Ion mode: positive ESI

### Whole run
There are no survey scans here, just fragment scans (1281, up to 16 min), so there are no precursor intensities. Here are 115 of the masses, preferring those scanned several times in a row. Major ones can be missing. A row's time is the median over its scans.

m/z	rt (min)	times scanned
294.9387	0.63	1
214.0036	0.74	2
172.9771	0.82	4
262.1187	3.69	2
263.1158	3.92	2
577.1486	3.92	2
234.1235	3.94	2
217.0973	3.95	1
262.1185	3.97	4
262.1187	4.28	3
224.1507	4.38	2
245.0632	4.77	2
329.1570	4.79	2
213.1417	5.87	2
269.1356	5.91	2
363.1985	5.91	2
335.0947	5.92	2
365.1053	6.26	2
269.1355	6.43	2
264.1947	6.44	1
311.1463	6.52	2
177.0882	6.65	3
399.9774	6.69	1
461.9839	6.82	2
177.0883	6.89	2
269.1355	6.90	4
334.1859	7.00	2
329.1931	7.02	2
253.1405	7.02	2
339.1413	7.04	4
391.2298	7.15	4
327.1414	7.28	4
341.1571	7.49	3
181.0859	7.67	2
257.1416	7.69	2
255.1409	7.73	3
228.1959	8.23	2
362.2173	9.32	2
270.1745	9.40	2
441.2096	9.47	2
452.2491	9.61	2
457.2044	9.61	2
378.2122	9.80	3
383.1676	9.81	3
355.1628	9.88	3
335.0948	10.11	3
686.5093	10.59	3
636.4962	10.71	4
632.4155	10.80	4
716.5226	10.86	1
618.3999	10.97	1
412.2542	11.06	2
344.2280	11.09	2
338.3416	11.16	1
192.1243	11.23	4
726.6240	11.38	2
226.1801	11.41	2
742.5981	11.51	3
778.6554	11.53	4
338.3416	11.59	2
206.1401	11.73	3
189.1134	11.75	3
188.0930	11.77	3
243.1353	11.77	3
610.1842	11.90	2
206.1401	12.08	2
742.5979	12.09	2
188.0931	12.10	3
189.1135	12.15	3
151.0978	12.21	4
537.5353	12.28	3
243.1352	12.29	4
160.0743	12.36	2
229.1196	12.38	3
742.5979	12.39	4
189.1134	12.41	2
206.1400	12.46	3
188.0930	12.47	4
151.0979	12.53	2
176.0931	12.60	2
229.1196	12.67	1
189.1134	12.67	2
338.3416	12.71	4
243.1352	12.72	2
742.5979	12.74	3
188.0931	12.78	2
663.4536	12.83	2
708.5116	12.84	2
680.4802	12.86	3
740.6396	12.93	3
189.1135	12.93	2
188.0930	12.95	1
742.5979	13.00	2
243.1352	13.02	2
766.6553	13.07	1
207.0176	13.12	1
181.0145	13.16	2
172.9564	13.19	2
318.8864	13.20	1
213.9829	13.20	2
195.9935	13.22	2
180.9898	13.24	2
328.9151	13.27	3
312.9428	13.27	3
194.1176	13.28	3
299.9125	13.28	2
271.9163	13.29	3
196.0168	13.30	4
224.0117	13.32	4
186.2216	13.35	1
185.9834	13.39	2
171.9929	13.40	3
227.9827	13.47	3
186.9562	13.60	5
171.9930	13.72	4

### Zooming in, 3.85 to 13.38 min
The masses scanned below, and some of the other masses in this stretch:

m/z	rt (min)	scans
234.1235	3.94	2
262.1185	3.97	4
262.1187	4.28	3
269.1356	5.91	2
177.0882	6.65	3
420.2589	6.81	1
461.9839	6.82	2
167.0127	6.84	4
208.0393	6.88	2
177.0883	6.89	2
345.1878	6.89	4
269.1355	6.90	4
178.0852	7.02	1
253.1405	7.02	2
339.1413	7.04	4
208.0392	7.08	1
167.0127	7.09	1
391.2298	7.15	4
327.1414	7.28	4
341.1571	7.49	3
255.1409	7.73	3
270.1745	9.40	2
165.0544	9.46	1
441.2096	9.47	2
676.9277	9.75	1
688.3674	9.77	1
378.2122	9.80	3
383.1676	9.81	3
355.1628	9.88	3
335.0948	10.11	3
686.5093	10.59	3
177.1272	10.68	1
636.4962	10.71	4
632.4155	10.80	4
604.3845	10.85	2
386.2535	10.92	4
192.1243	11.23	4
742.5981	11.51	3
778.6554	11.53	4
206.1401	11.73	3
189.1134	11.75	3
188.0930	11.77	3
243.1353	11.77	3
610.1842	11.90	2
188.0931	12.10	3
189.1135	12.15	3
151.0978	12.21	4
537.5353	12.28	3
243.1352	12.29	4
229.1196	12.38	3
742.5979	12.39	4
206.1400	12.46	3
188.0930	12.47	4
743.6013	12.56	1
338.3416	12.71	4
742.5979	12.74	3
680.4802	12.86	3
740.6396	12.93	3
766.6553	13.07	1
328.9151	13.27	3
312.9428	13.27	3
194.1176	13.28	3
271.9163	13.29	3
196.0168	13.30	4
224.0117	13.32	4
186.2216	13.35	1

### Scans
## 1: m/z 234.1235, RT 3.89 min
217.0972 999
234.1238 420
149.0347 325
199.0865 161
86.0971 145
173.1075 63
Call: Ion C12H16N3O2+, likely [M+H]+ of C12H15N3O2; structure open. Estimated probability 0.76.
Peak formulas, by exact mass:
234.1238: C12H16N3O2+ precursor
217.0972: C12H13N2O2+ loss of NH3
199.0865: C12H11N2O+ loss of H2O + NH3
173.1075: C11H13N2+ loss of CH3NO2
149.0347: C7H5N2O2+ loss of C5H11N
86.0971: C5H12N+

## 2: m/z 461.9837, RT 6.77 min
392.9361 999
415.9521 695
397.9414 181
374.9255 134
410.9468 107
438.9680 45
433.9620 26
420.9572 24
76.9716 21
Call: Likely inorganic or metal-containing ion. Estimated probability 0.80.

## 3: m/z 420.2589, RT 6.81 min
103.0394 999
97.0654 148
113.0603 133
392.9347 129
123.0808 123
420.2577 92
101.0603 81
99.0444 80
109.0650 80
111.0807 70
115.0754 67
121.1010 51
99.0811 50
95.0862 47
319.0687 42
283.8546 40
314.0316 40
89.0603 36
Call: Ion formula probably C20H38NO8+. Estimated probability 0.54.
Peak formulas, by exact mass:
420.2577: C20H38NO8+ precursor
123.0808: C8H11O+
121.1010: C9H13+
115.0754: C6H11O2+
113.0603: C6H9O2+
111.0807: C7H11O+
109.0650: C7H9O+
103.0394: C4H7O3+
101.0603: C5H9O2+
99.0811: C6H11O+
99.0444: C5H7O2+
97.0654: C6H9O+
95.0862: C7H11+

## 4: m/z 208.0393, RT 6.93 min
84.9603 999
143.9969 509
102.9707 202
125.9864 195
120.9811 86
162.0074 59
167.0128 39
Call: Reads as calcium adduct ion (CaC7H10N3O2+). Estimated probability 0.80.

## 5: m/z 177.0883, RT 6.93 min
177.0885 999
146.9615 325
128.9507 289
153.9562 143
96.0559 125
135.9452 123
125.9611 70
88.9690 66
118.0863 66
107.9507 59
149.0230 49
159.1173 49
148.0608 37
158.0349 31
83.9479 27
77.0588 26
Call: Ion formula C7H9N6+; adduct and structure open. Possibly formed in the source.

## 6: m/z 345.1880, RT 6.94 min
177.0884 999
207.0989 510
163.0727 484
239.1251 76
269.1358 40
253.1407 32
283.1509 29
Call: Ion formula probably C13H25N6O5+. Another ion of the same compound would help confirm this. Estimated probability 0.81.
Peak formulas, by exact mass:
269.1358: C10H17N6O3+ loss of C3H8O2
239.1251: C9H15N6O2+
207.0989: C7H15N2O5+

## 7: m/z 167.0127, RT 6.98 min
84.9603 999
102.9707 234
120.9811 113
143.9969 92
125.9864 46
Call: Likely inorganic or metal-containing ion. Estimated probability 0.80.

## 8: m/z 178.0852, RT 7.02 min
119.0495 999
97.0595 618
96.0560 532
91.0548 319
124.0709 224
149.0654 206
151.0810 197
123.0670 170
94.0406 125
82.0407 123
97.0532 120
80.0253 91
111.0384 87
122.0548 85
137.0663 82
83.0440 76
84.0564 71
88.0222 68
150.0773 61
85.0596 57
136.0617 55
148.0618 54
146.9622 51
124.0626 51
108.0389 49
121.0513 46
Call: By mass alone: 123.0670 C5H7N4+, 91.0548 C7H7+, 84.0564 C3H6N3+. Commonly read as 91.0548 (benzyl or tropylium), though other structures fit.

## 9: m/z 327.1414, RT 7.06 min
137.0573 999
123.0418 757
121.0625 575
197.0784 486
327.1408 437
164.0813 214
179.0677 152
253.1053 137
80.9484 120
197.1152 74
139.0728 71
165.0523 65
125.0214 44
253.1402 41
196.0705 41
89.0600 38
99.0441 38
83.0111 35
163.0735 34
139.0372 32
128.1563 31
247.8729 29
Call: Ion C14H24NaO7+, likely [M+Na]+ of C14H24O7; structure open. Estimated probability 0.86.
Peak formulas, by exact mass:
327.1408: C14H24NaO7+ precursor
253.1053: C11H18NaO5+ loss of C3H6O2
197.1152: C9H18NaO3+
197.0784: C8H14NaO4+
179.0677: C8H12NaO3+
165.0523: C7H10NaO3+
139.0728: C6H12NaO2+
137.0573: C6H10NaO2+
125.0214: C4H6NaO3+
123.0418: C5H8NaO2+
121.0625: C6H10NaO+

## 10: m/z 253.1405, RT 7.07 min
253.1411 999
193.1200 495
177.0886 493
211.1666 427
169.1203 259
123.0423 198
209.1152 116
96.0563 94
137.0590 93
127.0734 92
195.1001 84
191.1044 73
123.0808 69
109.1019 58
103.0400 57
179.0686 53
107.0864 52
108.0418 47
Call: Losses from the precursor: C2H4O2 to 193.1200. By mass alone: 109.1019 C8H13+, 96.0563 C4H6N3+.

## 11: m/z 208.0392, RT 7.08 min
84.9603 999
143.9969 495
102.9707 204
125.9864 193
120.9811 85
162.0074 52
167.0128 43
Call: Reads as calcium adduct ion (CaC7H10N3O2+). Estimated probability 0.80.

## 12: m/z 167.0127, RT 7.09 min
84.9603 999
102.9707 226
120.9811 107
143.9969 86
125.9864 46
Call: Likely inorganic or metal-containing ion. Estimated probability 0.80.

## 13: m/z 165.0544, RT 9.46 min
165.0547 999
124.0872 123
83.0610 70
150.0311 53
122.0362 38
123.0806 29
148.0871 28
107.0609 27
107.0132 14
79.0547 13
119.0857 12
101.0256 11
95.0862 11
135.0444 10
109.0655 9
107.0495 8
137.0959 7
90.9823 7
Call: Ion formula C9H9O3+; adduct and structure open.

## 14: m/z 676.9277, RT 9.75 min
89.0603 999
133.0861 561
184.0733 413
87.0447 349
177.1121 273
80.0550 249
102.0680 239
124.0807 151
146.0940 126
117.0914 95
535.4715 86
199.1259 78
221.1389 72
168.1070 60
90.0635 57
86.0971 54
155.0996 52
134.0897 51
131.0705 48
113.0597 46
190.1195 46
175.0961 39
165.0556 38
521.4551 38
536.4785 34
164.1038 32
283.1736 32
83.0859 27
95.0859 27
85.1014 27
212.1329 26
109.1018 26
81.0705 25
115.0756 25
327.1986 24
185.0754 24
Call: By mass alone: 133.0861 C6H13O3+, 117.0914 C6H13O2+, 89.0603 C4H9O2+, 87.0447 C4H7O2+, 86.0971 C5H12N+. Commonly read as 133.0861 (polyethylene glycol unit), 89.0603 (polyethylene glycol unit), though other structures fit.

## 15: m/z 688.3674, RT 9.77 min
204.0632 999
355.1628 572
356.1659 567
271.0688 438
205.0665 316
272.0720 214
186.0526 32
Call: Ion formula probably C32H59KNO12+. Another ion of the same compound would help confirm this. Estimated probability 0.51.
Peak formulas, by exact mass:
356.1659: C24H22NO2+
355.1628: C17H25NO7+•
271.0688: C11H13NO7+•
204.0632: C6H15KNO4+

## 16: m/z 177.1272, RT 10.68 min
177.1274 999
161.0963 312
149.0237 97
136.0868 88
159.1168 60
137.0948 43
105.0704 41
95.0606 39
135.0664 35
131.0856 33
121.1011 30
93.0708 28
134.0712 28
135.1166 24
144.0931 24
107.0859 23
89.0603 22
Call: Ion C12H17O+, likely [M+H]+ of C12H16O; structure open. Estimated probability 0.77.
Peak formulas, by exact mass:
177.1274: C12H17O+ precursor
161.0963: C11H13O+ loss of CH4
159.1168: C12H15+ loss of H2O
135.1166: C10H15+ loss of C2H2O
131.0856: C10H11+ loss of C2H6O
121.1011: C9H13+ loss of C3H4O
107.0859: C8H11+ loss of C4H6O
105.0704: C8H9+ loss of C4H8O
93.0708: C7H9+ loss of C5H8O

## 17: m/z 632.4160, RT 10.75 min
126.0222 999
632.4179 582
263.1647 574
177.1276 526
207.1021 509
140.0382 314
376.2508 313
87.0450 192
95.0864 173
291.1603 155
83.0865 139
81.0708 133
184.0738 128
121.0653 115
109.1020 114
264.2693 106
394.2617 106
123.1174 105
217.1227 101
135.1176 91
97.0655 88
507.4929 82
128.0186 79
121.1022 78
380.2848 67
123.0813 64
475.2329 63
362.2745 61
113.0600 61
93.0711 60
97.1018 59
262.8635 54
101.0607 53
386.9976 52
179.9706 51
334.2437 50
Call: Ion formula probably C36H58NO8+. This scan alone may not settle the call. Estimated probability 0.73.
Ranked candidates for C36H54O8 [M+NH4]+:
Cc1cc(CCC(=O)OCCOCCCCOCCOC(=O)CCc2cc(C)c(O)c(C(C)(C)C)c2)cc(C(C)(C)C)c1O (in silico) 0.10
other 0.90
Peak formulas, by exact mass:
632.4179: C36H58NO8+ precursor
291.1603: C17H23O4+
264.2693: C18H34N+
263.1647: C16H23O3+
217.1227: C14H17O2+
207.1021: C12H15O3+
177.1276: C12H17O+
135.1176: C10H15+
123.1174: C9H15+
123.0813: C8H11O+
121.1022: C9H13+
121.0653: C8H9O+
113.0600: C6H9O2+
109.1020: C8H13+
101.0607: C5H9O2+
97.1018: C7H13+
97.0655: C6H9O+
95.0864: C7H11+
93.0711: C7H9+
87.0450: C4H7O2+
83.0865: C6H11+
81.0708: C6H9+

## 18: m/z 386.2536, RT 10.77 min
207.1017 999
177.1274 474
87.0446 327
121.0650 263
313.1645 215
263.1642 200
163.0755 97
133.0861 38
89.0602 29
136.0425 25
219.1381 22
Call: Likely Cc1cc(CCC(=O)OCCOCCOCCO)cc(C(C)(C)C)c1O (C20H32O6, [M+NH4]+). Estimated probability 0.80. Class: Benzene and substituted derivatives.
Ranked candidates for C20H32O6 [M+NH4]+:
Cc1cc(CCC(=O)OCCOCCOCCO)cc(C(C)(C)C)c1O 0.80
other 0.20
Peak formulas, by exact mass:
207.1017: C12H15O3+
177.1274: C12H17O+ from *Cc1cc(C)c(O)c(C(C)(C)C)c1
163.0755: C10H11O2+
121.0650: C8H9O+
87.0446: C4H7O2+

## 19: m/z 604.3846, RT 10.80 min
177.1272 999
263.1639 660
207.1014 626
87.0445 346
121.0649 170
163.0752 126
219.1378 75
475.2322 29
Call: Likely Cc1cc(CCC(=O)OCCOCCOCCOC(=O)CCc2cc(C)c(O)c(C(C)(C)C)c2)cc(C(C)(C)C)c1O (C34H50O8, [M+NH4]+). Estimated probability 0.85. Class: Benzene and substituted derivatives.
Ranked candidates for C34H50O8 [M+NH4]+:
Cc1cc(CCC(=O)OCCOCCOCCOC(=O)CCc2cc(C)c(O)c(C(C)(C)C)c2)cc(C(C)(C)C)c1O 0.85
other 0.15
Peak formulas, by exact mass:
219.1378: C14H19O2+ from *C(=O)CCc1cc(C)c(O)c(C(C)(C)C)c1
207.1014: C12H15O3+
177.1272: C12H17O+ from *Cc1cc(C)c(O)c(C(C)(C)C)c1
163.0752: C10H11O2+
121.0649: C8H9O+
87.0445: C4H7O2+

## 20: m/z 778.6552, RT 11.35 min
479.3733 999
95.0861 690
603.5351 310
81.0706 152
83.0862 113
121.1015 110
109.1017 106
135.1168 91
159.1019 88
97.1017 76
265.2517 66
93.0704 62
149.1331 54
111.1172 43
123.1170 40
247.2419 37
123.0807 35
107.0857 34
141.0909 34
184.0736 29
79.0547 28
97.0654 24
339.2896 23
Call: Ion formula C47H88NO7+; adduct and structure open. Estimated probability 0.99. Class: Glycerolipids.
Peak formulas, by exact mass:
603.5351: C39H71O4+
159.1019: C8H15O3+
149.1331: C11H17+
135.1168: C10H15+
121.1015: C9H13+
111.1172: C8H15+
109.1017: C8H13+
97.1017: C7H13+
95.0861: C7H11+
93.0704: C7H9+
83.0862: C6H11+
81.0706: C6H9+

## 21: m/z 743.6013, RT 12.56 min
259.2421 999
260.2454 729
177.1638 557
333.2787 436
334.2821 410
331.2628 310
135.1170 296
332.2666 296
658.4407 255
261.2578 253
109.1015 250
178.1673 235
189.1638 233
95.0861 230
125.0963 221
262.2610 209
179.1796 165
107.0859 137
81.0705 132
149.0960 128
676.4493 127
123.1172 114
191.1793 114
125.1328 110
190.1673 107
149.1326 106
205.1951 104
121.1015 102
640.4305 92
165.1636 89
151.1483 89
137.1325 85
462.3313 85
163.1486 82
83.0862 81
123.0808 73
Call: Ion C46H80NO6+, likely [M+NH4]+ of C46H76O6; structure open. The selected precursor is its M+1 isotope peak. Estimated probability 0.86.

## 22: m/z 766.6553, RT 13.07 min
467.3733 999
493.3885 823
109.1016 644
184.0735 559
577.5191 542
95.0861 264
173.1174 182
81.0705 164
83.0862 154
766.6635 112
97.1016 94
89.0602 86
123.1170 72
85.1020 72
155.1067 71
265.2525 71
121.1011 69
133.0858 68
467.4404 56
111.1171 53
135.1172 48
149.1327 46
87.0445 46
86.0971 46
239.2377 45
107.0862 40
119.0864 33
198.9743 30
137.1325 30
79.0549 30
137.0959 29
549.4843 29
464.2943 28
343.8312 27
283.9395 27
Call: By mass alone: 173.1174 C9H17O3+, 123.1170 C9H15+, 111.1171 C8H15+, 109.1016 C8H13+, 97.1016 C7H13+, 95.0861 C7H11+, 89.0602 C4H9O2+, 83.0862 C6H11+, 81.0705 C6H9+.

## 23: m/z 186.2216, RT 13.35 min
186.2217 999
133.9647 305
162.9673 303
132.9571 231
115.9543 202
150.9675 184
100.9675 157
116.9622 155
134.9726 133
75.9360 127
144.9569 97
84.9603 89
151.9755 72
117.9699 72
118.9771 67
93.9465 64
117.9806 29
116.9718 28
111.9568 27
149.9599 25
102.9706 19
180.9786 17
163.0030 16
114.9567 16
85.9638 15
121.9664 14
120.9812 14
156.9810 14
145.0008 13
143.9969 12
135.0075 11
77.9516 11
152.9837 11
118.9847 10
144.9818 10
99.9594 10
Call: Likely inorganic or metal-containing ion. Estimated probability 0.80.

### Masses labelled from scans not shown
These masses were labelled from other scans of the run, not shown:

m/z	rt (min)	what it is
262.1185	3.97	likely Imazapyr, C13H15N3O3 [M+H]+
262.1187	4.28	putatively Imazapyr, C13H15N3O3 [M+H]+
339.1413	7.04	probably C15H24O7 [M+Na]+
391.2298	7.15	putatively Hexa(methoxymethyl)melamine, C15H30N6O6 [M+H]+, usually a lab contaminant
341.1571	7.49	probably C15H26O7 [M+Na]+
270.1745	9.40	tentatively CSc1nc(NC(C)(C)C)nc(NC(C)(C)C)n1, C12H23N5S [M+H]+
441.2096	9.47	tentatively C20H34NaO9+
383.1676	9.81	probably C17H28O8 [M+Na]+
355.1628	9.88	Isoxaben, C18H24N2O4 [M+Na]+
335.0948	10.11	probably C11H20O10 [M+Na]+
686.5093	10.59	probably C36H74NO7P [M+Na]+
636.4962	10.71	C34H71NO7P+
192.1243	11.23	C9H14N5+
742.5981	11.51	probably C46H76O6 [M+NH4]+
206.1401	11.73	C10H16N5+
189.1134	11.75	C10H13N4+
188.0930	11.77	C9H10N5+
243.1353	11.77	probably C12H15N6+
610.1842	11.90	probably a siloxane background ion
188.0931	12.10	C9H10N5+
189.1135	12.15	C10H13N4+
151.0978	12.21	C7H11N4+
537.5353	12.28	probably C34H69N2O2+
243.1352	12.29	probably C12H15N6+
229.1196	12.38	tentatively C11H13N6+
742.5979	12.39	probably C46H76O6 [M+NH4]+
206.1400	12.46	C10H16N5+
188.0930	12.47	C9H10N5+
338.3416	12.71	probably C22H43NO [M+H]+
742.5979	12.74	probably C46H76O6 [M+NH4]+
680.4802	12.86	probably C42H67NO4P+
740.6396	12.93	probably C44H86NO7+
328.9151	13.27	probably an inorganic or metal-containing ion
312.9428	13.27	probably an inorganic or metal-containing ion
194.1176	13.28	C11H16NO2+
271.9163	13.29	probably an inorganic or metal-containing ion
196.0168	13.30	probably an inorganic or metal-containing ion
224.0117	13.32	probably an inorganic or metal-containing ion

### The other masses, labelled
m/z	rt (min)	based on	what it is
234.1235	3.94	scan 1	probably C12H15N3O2 [M+H]+
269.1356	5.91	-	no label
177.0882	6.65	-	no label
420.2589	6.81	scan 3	tentatively C20H38NO8+
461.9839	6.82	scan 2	probably an inorganic or metal-containing ion
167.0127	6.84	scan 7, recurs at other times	probably an inorganic or metal-containing ion (perhaps background, or a peak's tail)
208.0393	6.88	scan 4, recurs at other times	probably a calcium adduct ion (perhaps background, or a peak's tail)
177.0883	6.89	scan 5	probably C7H9N6+
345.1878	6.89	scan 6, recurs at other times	tentatively C13H25N6O5+ (perhaps background, or a peak's tail)
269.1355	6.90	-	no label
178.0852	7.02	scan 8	no label
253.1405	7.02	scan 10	no label
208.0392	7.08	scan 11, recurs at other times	probably a calcium adduct ion (perhaps background, or a peak's tail)
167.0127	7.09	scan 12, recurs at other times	probably an inorganic or metal-containing ion (perhaps background, or a peak's tail)
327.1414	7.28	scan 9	probably C14H24O7 [M+Na]+
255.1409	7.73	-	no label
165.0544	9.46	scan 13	probably C9H9O3+
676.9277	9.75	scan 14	no label
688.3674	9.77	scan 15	tentatively C32H59KNO12+
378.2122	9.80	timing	probably [M+NH4]+ of the molecule that gives 383.1676 (C17H28O8)
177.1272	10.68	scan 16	probably C12H16O [M+H]+
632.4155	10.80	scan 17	tentatively C36H58NO8+
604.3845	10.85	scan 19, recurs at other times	likely Cc1cc(CCC(=O)OCCOCCOCCOC(=O)CCc2cc(C)c(O)c(C(C)(C)C)c2)cc(C(C)(C)C)c1O, C34H50O8 [M+NH4]+, usually a lab contaminant (perhaps background, or a peak's tail)
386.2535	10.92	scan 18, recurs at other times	likely Cc1cc(CCC(=O)OCCOCCOCCO)cc(C(C)(C)C)c1O, C20H32O6 [M+NH4]+, usually a lab contaminant (perhaps background, or a peak's tail)
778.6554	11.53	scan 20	C47H88NO7+
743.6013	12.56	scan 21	perhaps an isotope peak of C46H80NO6+
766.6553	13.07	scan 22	no label
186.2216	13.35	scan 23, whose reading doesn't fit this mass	no label

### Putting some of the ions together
- At 9.81 min, 2 masses probably come from one molecule, C17H28O8: 383.1676 [M+Na]+ and 378.2122 [M+NH4]+.